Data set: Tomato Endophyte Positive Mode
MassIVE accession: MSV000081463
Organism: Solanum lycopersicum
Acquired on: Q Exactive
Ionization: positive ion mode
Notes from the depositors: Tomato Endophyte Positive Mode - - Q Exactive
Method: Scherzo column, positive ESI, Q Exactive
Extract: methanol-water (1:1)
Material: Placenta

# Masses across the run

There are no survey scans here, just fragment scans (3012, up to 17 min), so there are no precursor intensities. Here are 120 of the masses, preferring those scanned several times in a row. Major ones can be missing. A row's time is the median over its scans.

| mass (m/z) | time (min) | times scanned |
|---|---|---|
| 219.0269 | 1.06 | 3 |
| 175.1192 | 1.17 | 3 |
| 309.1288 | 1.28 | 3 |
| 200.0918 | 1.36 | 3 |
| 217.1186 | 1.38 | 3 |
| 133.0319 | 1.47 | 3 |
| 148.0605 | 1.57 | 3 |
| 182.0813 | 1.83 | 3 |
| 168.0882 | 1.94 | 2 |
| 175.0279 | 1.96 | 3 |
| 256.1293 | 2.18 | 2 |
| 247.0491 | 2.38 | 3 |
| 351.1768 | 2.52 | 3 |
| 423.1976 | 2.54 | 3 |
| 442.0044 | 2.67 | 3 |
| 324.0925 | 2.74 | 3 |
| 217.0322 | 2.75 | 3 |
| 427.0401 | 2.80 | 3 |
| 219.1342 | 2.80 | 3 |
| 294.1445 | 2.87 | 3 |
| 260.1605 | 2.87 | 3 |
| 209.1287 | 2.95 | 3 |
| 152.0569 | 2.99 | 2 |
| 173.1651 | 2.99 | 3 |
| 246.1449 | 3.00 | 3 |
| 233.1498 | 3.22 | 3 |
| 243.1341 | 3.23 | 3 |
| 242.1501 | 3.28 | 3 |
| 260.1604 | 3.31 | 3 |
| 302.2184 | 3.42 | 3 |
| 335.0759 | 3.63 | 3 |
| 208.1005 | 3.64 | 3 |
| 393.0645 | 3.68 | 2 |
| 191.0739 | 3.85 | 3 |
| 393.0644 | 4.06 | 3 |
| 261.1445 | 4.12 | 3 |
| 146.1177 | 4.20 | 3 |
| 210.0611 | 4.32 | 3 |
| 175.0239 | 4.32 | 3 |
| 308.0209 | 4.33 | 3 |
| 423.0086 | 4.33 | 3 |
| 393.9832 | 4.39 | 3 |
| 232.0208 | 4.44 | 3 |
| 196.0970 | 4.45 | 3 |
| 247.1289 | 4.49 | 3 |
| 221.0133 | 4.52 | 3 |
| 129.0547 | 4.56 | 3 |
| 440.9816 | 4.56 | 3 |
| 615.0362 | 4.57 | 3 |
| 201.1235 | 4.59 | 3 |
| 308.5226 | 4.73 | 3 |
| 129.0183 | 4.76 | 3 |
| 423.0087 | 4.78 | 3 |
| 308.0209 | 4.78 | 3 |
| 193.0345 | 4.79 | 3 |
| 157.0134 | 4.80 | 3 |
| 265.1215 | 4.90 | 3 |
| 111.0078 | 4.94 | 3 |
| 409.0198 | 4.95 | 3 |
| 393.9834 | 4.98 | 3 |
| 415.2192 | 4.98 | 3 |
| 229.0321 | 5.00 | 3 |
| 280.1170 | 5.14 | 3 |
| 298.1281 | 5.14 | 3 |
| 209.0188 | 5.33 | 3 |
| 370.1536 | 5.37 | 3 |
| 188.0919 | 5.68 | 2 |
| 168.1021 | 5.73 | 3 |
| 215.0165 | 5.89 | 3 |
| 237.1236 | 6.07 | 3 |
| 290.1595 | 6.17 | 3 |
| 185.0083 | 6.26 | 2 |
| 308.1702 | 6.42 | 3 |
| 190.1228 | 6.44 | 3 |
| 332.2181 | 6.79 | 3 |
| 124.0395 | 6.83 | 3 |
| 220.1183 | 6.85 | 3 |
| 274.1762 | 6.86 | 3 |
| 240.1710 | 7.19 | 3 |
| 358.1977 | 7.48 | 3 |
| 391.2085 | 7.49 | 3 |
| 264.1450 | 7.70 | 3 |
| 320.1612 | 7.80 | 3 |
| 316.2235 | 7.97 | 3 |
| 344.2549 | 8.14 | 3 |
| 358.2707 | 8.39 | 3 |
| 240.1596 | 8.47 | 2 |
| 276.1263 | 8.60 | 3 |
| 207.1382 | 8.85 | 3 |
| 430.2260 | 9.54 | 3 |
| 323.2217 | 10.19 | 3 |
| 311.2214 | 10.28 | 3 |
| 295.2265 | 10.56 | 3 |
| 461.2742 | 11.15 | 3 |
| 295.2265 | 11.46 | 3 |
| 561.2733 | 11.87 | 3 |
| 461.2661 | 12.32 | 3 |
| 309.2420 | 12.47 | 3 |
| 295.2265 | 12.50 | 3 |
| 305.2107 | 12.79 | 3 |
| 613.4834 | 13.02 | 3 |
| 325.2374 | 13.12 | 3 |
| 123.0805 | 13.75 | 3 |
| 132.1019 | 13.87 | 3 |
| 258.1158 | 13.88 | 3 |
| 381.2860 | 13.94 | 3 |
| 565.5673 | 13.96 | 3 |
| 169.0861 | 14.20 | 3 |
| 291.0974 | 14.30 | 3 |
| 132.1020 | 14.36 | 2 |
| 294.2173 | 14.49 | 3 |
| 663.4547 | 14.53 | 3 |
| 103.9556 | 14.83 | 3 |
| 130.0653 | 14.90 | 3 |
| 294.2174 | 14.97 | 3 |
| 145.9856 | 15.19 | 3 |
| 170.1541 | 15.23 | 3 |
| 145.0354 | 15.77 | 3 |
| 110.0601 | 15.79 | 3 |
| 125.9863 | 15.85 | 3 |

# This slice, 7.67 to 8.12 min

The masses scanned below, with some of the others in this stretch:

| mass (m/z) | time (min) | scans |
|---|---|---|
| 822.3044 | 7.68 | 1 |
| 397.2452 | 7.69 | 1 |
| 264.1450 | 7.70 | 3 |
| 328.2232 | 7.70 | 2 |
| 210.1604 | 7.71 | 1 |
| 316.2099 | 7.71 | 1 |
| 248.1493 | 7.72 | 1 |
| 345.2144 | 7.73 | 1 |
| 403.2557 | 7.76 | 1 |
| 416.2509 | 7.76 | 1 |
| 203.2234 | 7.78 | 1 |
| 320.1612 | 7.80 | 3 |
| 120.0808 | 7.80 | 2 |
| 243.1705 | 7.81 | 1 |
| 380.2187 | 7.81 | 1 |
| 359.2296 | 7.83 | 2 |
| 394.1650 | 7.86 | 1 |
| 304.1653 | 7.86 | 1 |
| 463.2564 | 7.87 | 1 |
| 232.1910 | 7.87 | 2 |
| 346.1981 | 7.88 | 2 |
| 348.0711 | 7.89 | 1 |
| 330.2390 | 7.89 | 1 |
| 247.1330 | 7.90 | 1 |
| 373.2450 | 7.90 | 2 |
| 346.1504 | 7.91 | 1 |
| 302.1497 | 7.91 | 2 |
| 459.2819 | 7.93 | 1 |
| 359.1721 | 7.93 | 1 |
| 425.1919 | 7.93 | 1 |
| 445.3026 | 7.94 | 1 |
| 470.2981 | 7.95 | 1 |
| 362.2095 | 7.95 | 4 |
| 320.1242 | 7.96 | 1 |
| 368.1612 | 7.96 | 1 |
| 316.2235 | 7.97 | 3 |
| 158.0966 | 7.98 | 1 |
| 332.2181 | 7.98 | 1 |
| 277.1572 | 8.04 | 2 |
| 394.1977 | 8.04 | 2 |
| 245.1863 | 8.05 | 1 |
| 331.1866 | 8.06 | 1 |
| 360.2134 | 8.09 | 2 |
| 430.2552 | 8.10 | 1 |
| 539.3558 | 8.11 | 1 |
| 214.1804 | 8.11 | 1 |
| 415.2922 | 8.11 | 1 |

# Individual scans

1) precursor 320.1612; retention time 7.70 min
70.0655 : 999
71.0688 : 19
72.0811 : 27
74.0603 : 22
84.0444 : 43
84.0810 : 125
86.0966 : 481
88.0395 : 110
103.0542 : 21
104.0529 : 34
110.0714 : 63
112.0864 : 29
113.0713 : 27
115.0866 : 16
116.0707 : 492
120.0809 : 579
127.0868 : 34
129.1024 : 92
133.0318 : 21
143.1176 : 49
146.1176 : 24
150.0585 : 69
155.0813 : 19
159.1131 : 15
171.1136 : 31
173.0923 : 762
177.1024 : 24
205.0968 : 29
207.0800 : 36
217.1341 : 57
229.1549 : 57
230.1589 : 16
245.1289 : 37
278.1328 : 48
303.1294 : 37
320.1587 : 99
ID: The ion is C16H22N3O4+. This ion alone may not settle the call. (p = 0.91).
Peak formulas, by exact mass: m/z 70.0655 C4H8N+; m/z 84.0444 C4H6NO+; m/z 84.0810 C5H10N+; m/z 86.0966 C5H12N+; m/z 88.0395 C3H6NO2+; m/z 110.0714 C5H8N3+; m/z 116.0707 C5H10NO2+; m/z 120.0809 C8H10N+; m/z 129.1024 C6H13N2O+; m/z 143.1176 C7H15N2O+; m/z 173.0923 C7H13N2O3+; m/z 217.1341 C13H17N2O+; m/z 320.1587 C16H22N3O4+ (precursor)

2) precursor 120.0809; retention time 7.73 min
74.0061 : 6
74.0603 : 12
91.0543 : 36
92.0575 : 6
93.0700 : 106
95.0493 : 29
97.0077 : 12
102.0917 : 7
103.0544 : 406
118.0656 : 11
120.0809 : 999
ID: The ion is C8H10N+. May be an in-source fragment. (p = 1.00).
Peak formulas, by exact mass: m/z 91.0543 C7H7+ loss of CH3N; m/z 93.0700 C7H9+ loss of HCN; m/z 103.0544 C8H7+ loss of NH3; m/z 120.0809 C8H10N+ (precursor)

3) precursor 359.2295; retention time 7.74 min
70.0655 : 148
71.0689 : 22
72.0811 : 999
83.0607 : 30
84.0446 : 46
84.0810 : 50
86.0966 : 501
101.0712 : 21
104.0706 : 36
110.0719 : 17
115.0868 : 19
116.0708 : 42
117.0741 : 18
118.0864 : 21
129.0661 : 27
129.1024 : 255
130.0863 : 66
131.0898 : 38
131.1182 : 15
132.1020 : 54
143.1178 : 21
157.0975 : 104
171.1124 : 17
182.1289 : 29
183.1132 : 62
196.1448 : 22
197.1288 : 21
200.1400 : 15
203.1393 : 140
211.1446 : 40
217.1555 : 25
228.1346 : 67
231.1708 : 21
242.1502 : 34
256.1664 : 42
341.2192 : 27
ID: Likely formula C16H30N4O5 ([M+H]+, ion C16H31N4O5+). (p = 0.95).
Peak formulas, by exact mass: m/z 70.0655 C4H8N+; m/z 72.0811 C4H10N+; m/z 84.0446 C4H6NO+; m/z 84.0810 C5H10N+; m/z 86.0966 C5H12N+; m/z 116.0708 C5H10NO2+; m/z 129.1024 C6H13N2O+; m/z 130.0863 C6H12NO2+; m/z 132.1020 C6H14NO2+; m/z 157.0975 C7H13N2O2+; m/z 183.1132 C9H15N2O2+; m/z 203.1393 C9H19N2O3+; m/z 211.1446 C11H19N2O2+; m/z 228.1346 C10H18N3O3+; m/z 256.1664 C12H22N3O3+

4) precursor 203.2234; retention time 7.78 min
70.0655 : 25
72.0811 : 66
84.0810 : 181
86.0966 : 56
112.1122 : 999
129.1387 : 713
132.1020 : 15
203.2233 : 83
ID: [M+H]+ of Spermine (C10H26N4); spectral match. NCCCNCCCCNCCCN Stereochemistry is not determined. Compound class: Organic nitrogen compounds > Organonitrogen compounds.
Peak formulas, by exact mass: m/z 70.0655 C4H8N+; m/z 72.0811 C4H10N+; m/z 84.0810 C5H10N+; m/z 129.1387 C7H17N2+ (piece *CCCCNCCCN); m/z 203.2233 C10H27N4+ (precursor)

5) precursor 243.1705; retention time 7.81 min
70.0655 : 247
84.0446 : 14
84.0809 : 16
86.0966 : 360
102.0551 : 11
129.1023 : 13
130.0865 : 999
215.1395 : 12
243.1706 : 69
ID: Likely formula C12H22N2O3 ([M+H]+, ion C12H23N2O3+). (p = 0.98). Class: Carboxylic acids and derivatives.
Peak formulas, by exact mass: m/z 70.0655 C4H8N+; m/z 86.0966 C5H12N+; m/z 130.0865 C6H12NO2+; m/z 243.1706 C12H23N2O3+ (precursor)

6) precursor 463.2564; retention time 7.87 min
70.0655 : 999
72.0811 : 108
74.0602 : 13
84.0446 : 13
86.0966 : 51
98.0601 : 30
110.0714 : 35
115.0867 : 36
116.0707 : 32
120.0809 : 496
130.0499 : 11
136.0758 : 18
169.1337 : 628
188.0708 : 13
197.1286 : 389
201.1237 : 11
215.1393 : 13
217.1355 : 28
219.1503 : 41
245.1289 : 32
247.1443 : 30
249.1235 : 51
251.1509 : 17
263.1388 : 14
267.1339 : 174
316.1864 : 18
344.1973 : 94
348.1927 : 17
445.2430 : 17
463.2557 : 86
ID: Likely formula C23H34N4O6 ([M+H]+, ion C23H35N4O6+). (p = 0.99). Class: Polypeptides.
Peak formulas, by exact mass: m/z 70.0655 C4H8N+; m/z 72.0811 C4H10N+; m/z 86.0966 C5H12N+; m/z 120.0809 C8H10N+; m/z 169.1337 C9H17N2O+; m/z 197.1286 C10H17N2O2+; m/z 219.1503 C13H19N2O+; m/z 249.1235 C13H17N2O3+; m/z 267.1339 C13H19N2O4+; m/z 344.1973 C19H26N3O3+; m/z 463.2557 C23H35N4O6+ (precursor)
Structure candidates for C23H34N4O6 [M+H]+, most likely first: 16% CC(C)C(NC(=O)C1CCCN1)C(=O)NC(Cc1ccccc1)C(=O)NC(C(=O)O)C(C)O (in silico); 84% other

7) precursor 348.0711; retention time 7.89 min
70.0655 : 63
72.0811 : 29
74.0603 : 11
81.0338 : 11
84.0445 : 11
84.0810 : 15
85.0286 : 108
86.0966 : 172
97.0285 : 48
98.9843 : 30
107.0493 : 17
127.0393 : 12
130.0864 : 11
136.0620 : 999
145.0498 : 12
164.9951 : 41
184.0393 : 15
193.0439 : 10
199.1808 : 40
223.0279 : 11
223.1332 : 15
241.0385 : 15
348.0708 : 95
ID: Likely adenosine 5'-monophosphate, Nc1ncnc2c1ncn2C1OC(COP(=O)(O)O)C(O)C1O (C10H14N5O7P, [M+H]+). (p = 0.75). Class: Purine nucleotides.
Peak formulas, by exact mass: m/z 70.0655 C4H8N+; m/z 85.0286 C4H5O2+; m/z 86.0966 C5H12N+; m/z 97.0285 C5H5O2+; m/z 136.0620 C5H6N5+ protonated adenine; m/z 164.9951 C4H6O5P+; m/z 348.0708 C10H15N5O7P+ (precursor)
Structure candidates for C10H14N5O7P [M+H]+, most likely first: 75% adenosine 5'-monophosphate, Nc1ncnc2c1ncn2C1OC(COP(=O)(O)O)C(O)C1O; 5% 2'-Adenylic acid, Nc1ncnc2c1ncn2C1OC(CO)C(O)C1OP(=O)(O)O; 4% 3'-AMP, Nc1ncnc2c1ncn2C1OC(CO)C(OP(=O)(O)O)C1O; 3% 7-(5-O-phosphono-ribofuranosyl)-7H-purin-2-amine, N=c1nc2ncn(C3OC(COP(=O)(O)O)C(O)C3O)c2c[nH]1; 13% other

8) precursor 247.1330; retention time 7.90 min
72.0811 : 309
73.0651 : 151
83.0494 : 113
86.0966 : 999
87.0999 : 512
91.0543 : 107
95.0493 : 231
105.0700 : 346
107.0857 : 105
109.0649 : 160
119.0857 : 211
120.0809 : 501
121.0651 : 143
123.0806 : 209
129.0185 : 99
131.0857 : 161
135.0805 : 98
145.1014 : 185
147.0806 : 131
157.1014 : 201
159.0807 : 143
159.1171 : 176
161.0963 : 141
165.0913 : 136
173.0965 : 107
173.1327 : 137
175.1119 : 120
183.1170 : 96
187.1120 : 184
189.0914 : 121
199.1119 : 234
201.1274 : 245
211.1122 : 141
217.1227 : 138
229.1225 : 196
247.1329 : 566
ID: Neutral losses: H2O to 229.1225, 2 H2O to 211.1122, CH2O2 to 201.1274, C2H4O2 to 187.1120. Fragments with one fitting formula: 173.1327 C13H17+, 159.1171 C12H15+, 157.1014 C12H13+, 145.1014 C11H13+, 135.0805 C9H11O+, 131.0857 C10H11+, 123.0806 C8H11O+, 121.0651 C8H9O+, 119.0857 C9H11+, 109.0649 C7H9O+, 107.0857 C8H11+, 105.0700 C8H9+, 95.0493 C6H7O+, 91.0543 C7H7+, 86.0966 C5H12N+, 83.0494 C5H7O+, 73.0651 C4H9O+, 72.0811 C4H10N+. Commonly read as 86.0966 (leucine or isoleucine immonium), though other structures fit. Formula: undetermined. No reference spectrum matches.

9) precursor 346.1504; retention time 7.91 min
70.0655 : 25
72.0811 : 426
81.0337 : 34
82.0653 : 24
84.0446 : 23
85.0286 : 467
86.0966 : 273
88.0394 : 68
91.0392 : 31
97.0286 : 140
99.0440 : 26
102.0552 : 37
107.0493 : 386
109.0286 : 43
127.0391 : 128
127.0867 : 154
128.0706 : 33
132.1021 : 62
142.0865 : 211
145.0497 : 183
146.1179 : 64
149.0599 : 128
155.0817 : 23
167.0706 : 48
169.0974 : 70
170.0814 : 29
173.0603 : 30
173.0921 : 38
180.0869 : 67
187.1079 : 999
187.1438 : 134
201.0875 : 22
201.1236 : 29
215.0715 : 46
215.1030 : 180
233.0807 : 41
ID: The ion is C15H24NO8+. (p = 0.96). Class: Organooxygen compounds.
Peak formulas, by exact mass: m/z 85.0286 C4H5O2+; m/z 97.0286 C5H5O2+; m/z 107.0493 C7H7O+; m/z 109.0286 C6H5O2+; m/z 127.0391 C6H7O3+; m/z 145.0497 C6H9O4+; m/z 149.0599 C9H9O2+; m/z 167.0706 C9H11O3+; m/z 180.0869 C6H14NO5+; m/z 215.0715 C13H11O3+; m/z 233.0807 C13H13O4+

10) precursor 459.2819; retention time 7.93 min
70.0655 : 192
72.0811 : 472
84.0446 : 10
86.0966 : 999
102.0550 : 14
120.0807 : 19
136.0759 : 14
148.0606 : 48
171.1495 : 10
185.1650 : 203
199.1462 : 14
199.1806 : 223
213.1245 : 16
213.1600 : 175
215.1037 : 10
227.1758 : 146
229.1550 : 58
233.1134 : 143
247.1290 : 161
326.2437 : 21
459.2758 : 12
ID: The ion is C21H39N4O7+. (p = 1.00). Class: Polypeptides.
Peak formulas, by exact mass: m/z 70.0655 C4H8N+; m/z 72.0811 C4H10N+; m/z 86.0966 C5H12N+; m/z 148.0606 C5H10NO4+; m/z 185.1650 C10H21N2O+; m/z 199.1806 C11H23N2O+; m/z 213.1600 C11H21N2O2+; m/z 227.1758 C12H23N2O2+; m/z 229.1550 C11H21N2O3+; m/z 233.1134 C9H17N2O5+; m/z 247.1290 C10H19N2O5+

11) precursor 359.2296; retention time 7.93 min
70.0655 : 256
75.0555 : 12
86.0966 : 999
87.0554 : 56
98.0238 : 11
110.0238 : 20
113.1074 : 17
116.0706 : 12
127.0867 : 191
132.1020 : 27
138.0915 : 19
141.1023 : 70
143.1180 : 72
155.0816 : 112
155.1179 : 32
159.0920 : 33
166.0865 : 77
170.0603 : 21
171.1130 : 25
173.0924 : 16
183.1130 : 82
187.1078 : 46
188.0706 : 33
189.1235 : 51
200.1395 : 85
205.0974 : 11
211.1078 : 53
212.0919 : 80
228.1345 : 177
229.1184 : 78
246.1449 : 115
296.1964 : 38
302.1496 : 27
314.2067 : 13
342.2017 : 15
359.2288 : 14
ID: [M+H]+ of C16H30N4O5; a weak lead is Leu-Asn-Ile, CCC(C)C(NC(=O)C(CC(N)=O)NC(=O)C(N)CC(C)C)C(=O)O or something close to it. (p = 0.51).
Peak formulas, by exact mass: m/z 70.0655 C4H8N+; m/z 86.0966 C5H12N+; m/z 87.0554 C3H7N2O+; m/z 127.0867 C6H11N2O+; m/z 141.1023 C7H13N2O+; m/z 143.1180 C7H15N2O+; m/z 155.0816 C7H11N2O2+; m/z 166.0865 C9H12NO2+; m/z 183.1130 C9H15N2O2+; m/z 187.1078 C8H15N2O3+; m/z 189.1235 C8H17N2O3+; m/z 200.1395 C9H18N3O2+; m/z 211.1078 C10H15N2O3+; m/z 212.0919 C10H14NO4+; m/z 228.1345 C10H18N3O3+; m/z 229.1184 C10H17N2O4+; m/z 246.1449 C10H20N3O4+; m/z 359.2288 C16H31N4O5+ (precursor)
Structure candidates for C16H30N4O5 [M+H]+, most likely first: 17% Leu-Asn-Ile, CCC(C)C(NC(=O)C(CC(N)=O)NC(=O)C(N)CC(C)C)C(=O)O; 12% Ile-Asn-Ile, CCC(C)C(N)C(=O)NC(CC(N)=O)C(=O)NC(C(=O)O)C(C)CC; 7% Ile-Asn-Leu, CCC(C)C(N)C(=O)NC(CC(N)=O)C(=O)NC(CC(C)C)C(=O)O; 6% Leu-Asn-Leu, CC(C)CC(N)C(=O)NC(CC(N)=O)C(=O)NC(CC(C)C)C(=O)O; 58% other

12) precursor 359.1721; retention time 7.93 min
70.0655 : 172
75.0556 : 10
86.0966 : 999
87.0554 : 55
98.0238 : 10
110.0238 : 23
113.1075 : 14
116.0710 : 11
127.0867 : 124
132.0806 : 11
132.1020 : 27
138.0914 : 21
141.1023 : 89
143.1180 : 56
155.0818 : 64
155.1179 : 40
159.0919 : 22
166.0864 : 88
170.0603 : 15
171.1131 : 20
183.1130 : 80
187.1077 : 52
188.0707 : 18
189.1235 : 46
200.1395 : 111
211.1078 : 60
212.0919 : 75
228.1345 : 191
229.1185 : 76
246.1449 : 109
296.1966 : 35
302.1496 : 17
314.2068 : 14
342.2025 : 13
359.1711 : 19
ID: [M+H]+ of C18H22N4O4; a weak lead is NCC(=O)NC(Cc1c[nH]c2ccccc12)C(=O)N1CCCC1C(=O)O or something close to it. (p = 0.55). Class: Carboxylic acids and derivatives. A better scan would help confirm this.
Peak formulas, by exact mass: m/z 70.0655 C4H8N+; m/z 86.0966 C5H12N+; m/z 87.0554 C3H7N2O+; m/z 127.0867 C6H11N2O+; m/z 141.1023 C7H13N2O+; m/z 143.1180 C7H15N2O+; m/z 155.0818 C7H11N2O2+; m/z 166.0864 C9H12NO2+; m/z 183.1130 C9H15N2O2+; m/z 187.1077 C8H15N2O3+; m/z 189.1235 C8H17N2O3+; m/z 200.1395 C9H18N3O2+; m/z 211.1078 C10H15N2O3+; m/z 212.0919 C10H14NO4+; m/z 228.1345 C10H18N3O3+; m/z 229.1185 C10H17N2O4+; m/z 359.1711 C18H23N4O4+ (precursor)

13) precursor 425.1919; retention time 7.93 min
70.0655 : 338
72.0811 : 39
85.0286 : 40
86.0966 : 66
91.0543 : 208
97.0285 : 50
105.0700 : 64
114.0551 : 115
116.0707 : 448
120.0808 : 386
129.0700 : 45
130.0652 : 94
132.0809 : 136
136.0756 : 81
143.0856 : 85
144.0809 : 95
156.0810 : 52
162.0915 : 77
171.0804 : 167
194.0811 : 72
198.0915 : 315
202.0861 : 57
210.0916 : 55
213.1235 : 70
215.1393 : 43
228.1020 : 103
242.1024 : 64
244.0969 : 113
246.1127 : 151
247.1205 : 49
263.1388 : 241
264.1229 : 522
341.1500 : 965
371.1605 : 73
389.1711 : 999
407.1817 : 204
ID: Likely formula C20H28N2O8 ([M+H]+, ion C20H29N2O8+). (p = 0.96). Class: Carboxylic acids and derivatives.
Peak formulas, by exact mass: m/z 70.0655 C4H8N+; m/z 86.0966 C5H12N+; m/z 91.0543 C7H7+; m/z 97.0285 C5H5O2+; m/z 105.0700 C8H9+; m/z 114.0551 C5H8NO2+; m/z 116.0707 C5H10NO2+; m/z 120.0808 C8H10N+; m/z 129.0700 C10H9+; m/z 130.0652 C9H8N+; m/z 132.0809 C9H10N+; m/z 136.0756 C8H10NO+; m/z 143.0856 C11H11+; m/z 144.0809 C10H10N+; m/z 156.0810 C11H10N+; m/z 162.0915 C10H12NO+; m/z 171.0804 C12H11O+; m/z 194.0811 C10H12NO3+; m/z 198.0915 C13H12NO+; m/z 202.0861 C12H12NO2+; m/z 210.0916 C14H12NO+; m/z 213.1235 C10H17N2O3+; m/z 215.1393 C10H19N2O3+; m/z 228.1020 C14H14NO2+; m/z 242.1024 C11H16NO5+; m/z 244.0969 C14H14NO3+; m/z 246.1127 C14H16NO3+; m/z 263.1388 C14H19N2O3+; m/z 264.1229 C14H18NO4+; m/z 341.1500 C19H21N2O4+; m/z 371.1605 C20H23N2O5+ loss of 3 H2O; m/z 389.1711 C20H25N2O6+ loss of 2 H2O; m/z 407.1817 C20H27N2O7+ loss of H2O
Structure candidates for C20H28N2O8 [M+H]+, most likely first: 13% O=C(CNC(Cc1ccccc1)C(=O)N1CCCC1C(=O)O)C(O)C(O)C(O)CO (in silico); 4% O=C(O)C1CCCN1C(=O)C(Cc1ccccc1)NCC1(O)OC(CO)C(O)C1O (in silico); 83% other

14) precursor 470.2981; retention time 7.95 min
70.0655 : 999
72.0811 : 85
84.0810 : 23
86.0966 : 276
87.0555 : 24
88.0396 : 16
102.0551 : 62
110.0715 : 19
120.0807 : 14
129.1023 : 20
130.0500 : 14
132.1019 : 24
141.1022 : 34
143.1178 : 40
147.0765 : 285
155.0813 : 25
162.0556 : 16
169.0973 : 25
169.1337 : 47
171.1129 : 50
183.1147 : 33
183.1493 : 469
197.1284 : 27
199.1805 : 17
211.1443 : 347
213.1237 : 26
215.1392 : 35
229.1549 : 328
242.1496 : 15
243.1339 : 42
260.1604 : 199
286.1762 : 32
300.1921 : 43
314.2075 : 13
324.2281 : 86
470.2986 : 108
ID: Likely formula C22H39N5O6 ([M+H]+, ion C22H40N5O6+). (p = 0.96). Class: Polypeptides.
Peak formulas, by exact mass: m/z 70.0655 C4H8N+; m/z 72.0811 C4H10N+; m/z 86.0966 C5H12N+; m/z 102.0551 C4H8NO2+; m/z 143.1178 C7H15N2O+; m/z 147.0765 C5H11N2O3+; m/z 169.1337 C9H17N2O+; m/z 171.1129 C8H15N2O2+; m/z 183.1493 C10H19N2O+; m/z 211.1443 C11H19N2O2+; m/z 229.1549 C11H21N2O3+; m/z 243.1339 C11H19N2O4+; m/z 260.1604 C11H22N3O4+; m/z 300.1921 C14H26N3O4+; m/z 324.2281 C17H30N3O3+; m/z 470.2986 C22H40N5O6+ (precursor)

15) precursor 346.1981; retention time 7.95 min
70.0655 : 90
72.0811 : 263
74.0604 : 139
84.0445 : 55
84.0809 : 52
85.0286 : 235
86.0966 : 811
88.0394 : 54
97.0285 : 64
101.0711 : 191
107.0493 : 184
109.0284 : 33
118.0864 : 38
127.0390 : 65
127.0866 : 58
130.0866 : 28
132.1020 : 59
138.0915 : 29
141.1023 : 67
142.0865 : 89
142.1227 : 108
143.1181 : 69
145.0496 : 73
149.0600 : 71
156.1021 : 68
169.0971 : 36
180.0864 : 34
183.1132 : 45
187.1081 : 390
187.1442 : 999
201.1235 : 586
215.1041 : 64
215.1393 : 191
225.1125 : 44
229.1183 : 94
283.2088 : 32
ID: Likely formula C15H27N3O6 ([M+H]+, ion C15H28N3O6+). A better scan would help confirm this. (p = 0.79).
Peak formulas, by exact mass: m/z 70.0655 C4H8N+; m/z 72.0811 C4H10N+; m/z 74.0604 C3H8NO+; m/z 84.0445 C4H6NO+; m/z 84.0809 C5H10N+; m/z 85.0286 C4H5O2+; m/z 86.0966 C5H12N+; m/z 88.0394 C3H6NO2+; m/z 97.0285 C5H5O2+; m/z 101.0711 C4H9N2O+; m/z 107.0493 C7H7O+; m/z 127.0390 C6H7O3+; m/z 127.0866 C6H11N2O+; m/z 132.1020 C6H14NO2+; m/z 141.1023 C7H13N2O+; m/z 142.0865 C7H12NO2+; m/z 142.1227 C8H16NO+; m/z 143.1181 C7H15N2O+; m/z 145.0496 C6H9O4+; m/z 149.0600 C9H9O2+; m/z 156.1021 C8H14NO2+; m/z 183.1132 C9H15N2O2+; m/z 187.1081 C8H15N2O3+; m/z 187.1442 C9H19N2O2+; m/z 201.1235 C9H17N2O3+; m/z 215.1393 C10H19N2O3+; m/z 225.1125 C12H17O4+; m/z 229.1183 C10H17N2O4+

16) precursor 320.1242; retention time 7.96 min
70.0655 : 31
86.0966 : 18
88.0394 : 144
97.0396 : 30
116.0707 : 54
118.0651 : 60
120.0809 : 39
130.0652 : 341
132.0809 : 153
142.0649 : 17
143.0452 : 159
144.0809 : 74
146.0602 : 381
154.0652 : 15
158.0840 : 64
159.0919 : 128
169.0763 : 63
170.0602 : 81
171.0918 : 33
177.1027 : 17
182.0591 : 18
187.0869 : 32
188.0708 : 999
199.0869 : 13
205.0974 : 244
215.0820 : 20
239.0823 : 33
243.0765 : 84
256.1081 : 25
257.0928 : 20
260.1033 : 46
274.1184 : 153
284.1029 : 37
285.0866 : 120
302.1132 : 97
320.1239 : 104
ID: [M+H]+ of C15H17N3O5; a weak lead is aspartyltryptophan, NC(CC(=O)O)C(=O)NC(Cc1c[nH]c2ccccc12)C(=O)O or something close to it. (p = 0.55). Class: Carboxylic acids and derivatives.
Peak formulas, by exact mass: m/z 88.0394 C3H6NO2+; m/z 116.0707 C5H10NO2+; m/z 118.0651 C8H8N+; m/z 130.0652 C9H8N+; m/z 132.0809 C9H10N+; m/z 143.0452 C5H7N2O3+; m/z 144.0809 C10H10N+; m/z 146.0602 C9H8NO+; m/z 159.0919 C10H11N2+; m/z 169.0763 C11H9N2+; m/z 170.0602 C11H8NO+; m/z 188.0708 C11H10NO2+; m/z 205.0974 C11H13N2O2+; m/z 243.0765 C13H11N2O3+ loss of C2H7NO2; m/z 260.1033 C13H14N3O3+ loss of C2H4O2; m/z 274.1184 C14H16N3O3+ loss of CH2O2; m/z 285.0866 C15H13N2O4+ loss of H2O + NH3; m/z 302.1132 C15H16N3O4+ loss of H2O; m/z 320.1239 C15H18N3O5+ (precursor)

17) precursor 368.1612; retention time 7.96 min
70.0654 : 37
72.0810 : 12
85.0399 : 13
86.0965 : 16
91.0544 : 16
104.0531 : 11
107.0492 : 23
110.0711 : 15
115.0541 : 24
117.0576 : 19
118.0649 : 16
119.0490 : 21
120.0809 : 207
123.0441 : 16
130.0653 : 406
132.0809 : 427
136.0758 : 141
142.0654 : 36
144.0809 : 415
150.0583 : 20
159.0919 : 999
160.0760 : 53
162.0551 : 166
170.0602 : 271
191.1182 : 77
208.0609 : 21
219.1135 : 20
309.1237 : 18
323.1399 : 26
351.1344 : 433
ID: Likely Tryptophyltyrosine, NC(Cc1c[nH]c2ccccc12)C(=O)NC(Cc1ccc(O)cc1)C(=O)O or a close isomer (C20H21N3O4, [M+H]+). (p = 0.71). Class: Carboxylic acids and derivatives.
Peak formulas, by exact mass: m/z 120.0809 C8H10N+; m/z 130.0653 C9H8N+; m/z 132.0809 C9H10N+; m/z 136.0758 C8H10NO+; m/z 144.0809 C10H10N+; m/z 159.0919 C10H11N2+; m/z 160.0760 C10H10NO+; m/z 162.0551 C9H8NO2+; m/z 170.0602 C11H8NO+; m/z 191.1182 C11H15N2O+; m/z 351.1344 C20H19N2O4+ loss of NH3

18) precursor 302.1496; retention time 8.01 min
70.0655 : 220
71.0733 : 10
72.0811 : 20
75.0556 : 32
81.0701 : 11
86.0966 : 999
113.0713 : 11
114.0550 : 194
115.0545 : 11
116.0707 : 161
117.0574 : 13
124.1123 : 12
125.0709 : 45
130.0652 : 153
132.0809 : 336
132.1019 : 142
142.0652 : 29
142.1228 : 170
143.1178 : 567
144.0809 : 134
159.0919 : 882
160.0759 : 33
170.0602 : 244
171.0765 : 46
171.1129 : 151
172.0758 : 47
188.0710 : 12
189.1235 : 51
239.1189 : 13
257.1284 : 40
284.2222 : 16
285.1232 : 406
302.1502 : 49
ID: Likely trp-pro, NC(Cc1c[nH]c2ccccc12)C(=O)N1CCCC1C(=O)O or a close isomer (C16H19N3O3, [M+H]+). (p = 0.78). Class: Carboxylic acids and derivatives.
Peak formulas, by exact mass: m/z 70.0655 C4H8N+; m/z 86.0966 C5H12N+; m/z 114.0550 C5H8NO2+; m/z 116.0707 C5H10NO2+; m/z 125.0709 C6H9N2O+; m/z 130.0652 C9H8N+; m/z 132.0809 C9H10N+; m/z 132.1019 C6H14NO2+; m/z 142.1228 C8H16NO+; m/z 143.1178 C7H15N2O+; m/z 144.0809 C10H10N+; m/z 159.0919 C10H11N2+; m/z 170.0602 C11H8NO+; m/z 171.0765 C7H11N2O3+; m/z 171.1129 C8H15N2O2+; m/z 172.0758 C11H10NO+; m/z 285.1232 C16H17N2O3+ loss of NH3; m/z 302.1502 C16H20N3O3+ (precursor)

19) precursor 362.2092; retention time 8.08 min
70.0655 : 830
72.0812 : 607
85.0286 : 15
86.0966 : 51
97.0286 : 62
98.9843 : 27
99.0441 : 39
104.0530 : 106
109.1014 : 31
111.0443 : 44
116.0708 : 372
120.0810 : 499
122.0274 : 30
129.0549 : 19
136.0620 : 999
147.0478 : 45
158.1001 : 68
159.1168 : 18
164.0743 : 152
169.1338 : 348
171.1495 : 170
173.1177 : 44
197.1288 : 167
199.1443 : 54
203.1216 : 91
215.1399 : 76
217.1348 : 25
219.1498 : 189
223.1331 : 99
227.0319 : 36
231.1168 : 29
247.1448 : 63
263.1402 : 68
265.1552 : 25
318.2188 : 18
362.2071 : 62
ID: Likely formula C19H27N3O4 ([M+H]+, ion C19H28N3O4+). A better scan would help confirm this. (p = 0.76).
Peak formulas, by exact mass: m/z 70.0655 C4H8N+; m/z 72.0812 C4H10N+; m/z 86.0966 C5H12N+; m/z 97.0286 C5H5O2+; m/z 111.0443 C6H7O2+; m/z 116.0708 C5H10NO2+; m/z 120.0810 C8H10N+; m/z 169.1338 C9H17N2O+; m/z 171.1495 C9H19N2O+; m/z 173.1177 C9H17O3+; m/z 197.1288 C10H17N2O2+; m/z 199.1443 C10H19N2O2+; m/z 215.1399 C10H19N2O3+; m/z 219.1498 C13H19N2O+; m/z 223.1331 C13H19O3+; m/z 247.1448 C14H19N2O2+; m/z 263.1402 C14H19N2O3+ loss of C5H9NO; m/z 362.2071 C19H28N3O4+ (precursor)
Structure candidates for C19H27N3O4 [M+H]+, most likely first: 40% Val-Phe-Pro, CC(C)C(N)C(=O)NC(Cc1ccccc1)C(=O)N1CCCC1C(=O)O; 3% Phe-Val-Pro, CC(C)C(NC(=O)C(N)Cc1ccccc1)C(=O)N1CCCC1C(=O)O; 57% other

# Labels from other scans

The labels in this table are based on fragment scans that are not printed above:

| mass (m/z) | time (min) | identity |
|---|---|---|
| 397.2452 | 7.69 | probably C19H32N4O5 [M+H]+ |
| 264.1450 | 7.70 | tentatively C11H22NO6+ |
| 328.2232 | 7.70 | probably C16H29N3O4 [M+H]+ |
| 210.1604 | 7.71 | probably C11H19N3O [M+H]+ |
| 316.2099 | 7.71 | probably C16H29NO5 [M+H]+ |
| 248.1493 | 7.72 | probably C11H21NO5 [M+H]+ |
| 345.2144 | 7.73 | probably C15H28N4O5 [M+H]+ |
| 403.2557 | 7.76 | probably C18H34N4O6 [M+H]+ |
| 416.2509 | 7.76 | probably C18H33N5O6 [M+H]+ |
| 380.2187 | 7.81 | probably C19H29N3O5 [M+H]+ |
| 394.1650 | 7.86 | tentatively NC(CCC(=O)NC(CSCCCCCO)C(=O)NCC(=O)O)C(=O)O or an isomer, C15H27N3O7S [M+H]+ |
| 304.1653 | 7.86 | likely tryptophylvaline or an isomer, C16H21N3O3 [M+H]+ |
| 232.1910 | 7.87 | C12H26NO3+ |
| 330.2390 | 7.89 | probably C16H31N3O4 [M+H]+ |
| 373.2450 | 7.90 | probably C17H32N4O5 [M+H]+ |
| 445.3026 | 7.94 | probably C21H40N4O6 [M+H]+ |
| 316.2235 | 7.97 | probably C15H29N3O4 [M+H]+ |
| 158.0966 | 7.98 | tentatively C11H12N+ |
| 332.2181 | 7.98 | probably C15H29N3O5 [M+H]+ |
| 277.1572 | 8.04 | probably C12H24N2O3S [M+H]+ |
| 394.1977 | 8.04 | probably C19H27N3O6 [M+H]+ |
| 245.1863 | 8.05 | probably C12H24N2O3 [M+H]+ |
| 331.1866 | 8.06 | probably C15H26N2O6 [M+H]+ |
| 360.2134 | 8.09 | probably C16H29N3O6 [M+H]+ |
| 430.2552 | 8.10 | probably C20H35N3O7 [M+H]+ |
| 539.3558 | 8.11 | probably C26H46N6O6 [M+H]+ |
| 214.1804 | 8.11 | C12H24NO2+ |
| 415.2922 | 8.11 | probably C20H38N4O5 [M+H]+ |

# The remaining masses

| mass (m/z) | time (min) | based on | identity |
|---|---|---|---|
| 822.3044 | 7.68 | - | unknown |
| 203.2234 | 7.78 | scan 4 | putatively Spermine, C10H26N4 [M+H]+ |
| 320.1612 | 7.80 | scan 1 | probably C16H22N3O4+ |
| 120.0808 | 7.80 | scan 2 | C8H10N+ |
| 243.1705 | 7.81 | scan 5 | probably C12H22N2O3 [M+H]+ |
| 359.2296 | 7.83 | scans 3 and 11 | tentatively Leu-Asn-Ile or an isomer, C16H30N4O5 [M+H]+ |
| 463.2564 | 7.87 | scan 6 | probably C23H34N4O6 [M+H]+ |
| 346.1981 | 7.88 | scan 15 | probably C15H27N3O6 [M+H]+ |
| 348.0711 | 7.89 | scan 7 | likely adenosine 5'-monophosphate, C10H14N5O7P [M+H]+ |
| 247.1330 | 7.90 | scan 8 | unknown |
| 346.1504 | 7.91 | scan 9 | C15H24NO8+ |
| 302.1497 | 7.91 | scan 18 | likely trp-pro or an isomer, C16H19N3O3 [M+H]+ |
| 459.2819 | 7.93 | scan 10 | C21H39N4O7+ |
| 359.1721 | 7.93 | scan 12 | tentatively NCC(=O)NC(Cc1c[nH]c2ccccc12)C(=O)N1CCCC1C(=O)O or an isomer, C18H22N4O4 [M+H]+ |
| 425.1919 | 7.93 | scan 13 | probably C20H28N2O8 [M+H]+ |
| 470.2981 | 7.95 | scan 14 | probably C22H39N5O6 [M+H]+ |
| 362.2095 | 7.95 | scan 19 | probably C19H27N3O4 [M+H]+ |
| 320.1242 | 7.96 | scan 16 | tentatively aspartyltryptophan or an isomer, C15H17N3O5 [M+H]+ |
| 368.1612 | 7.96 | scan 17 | likely Tryptophyltyrosine or an isomer, C20H21N3O4 [M+H]+ |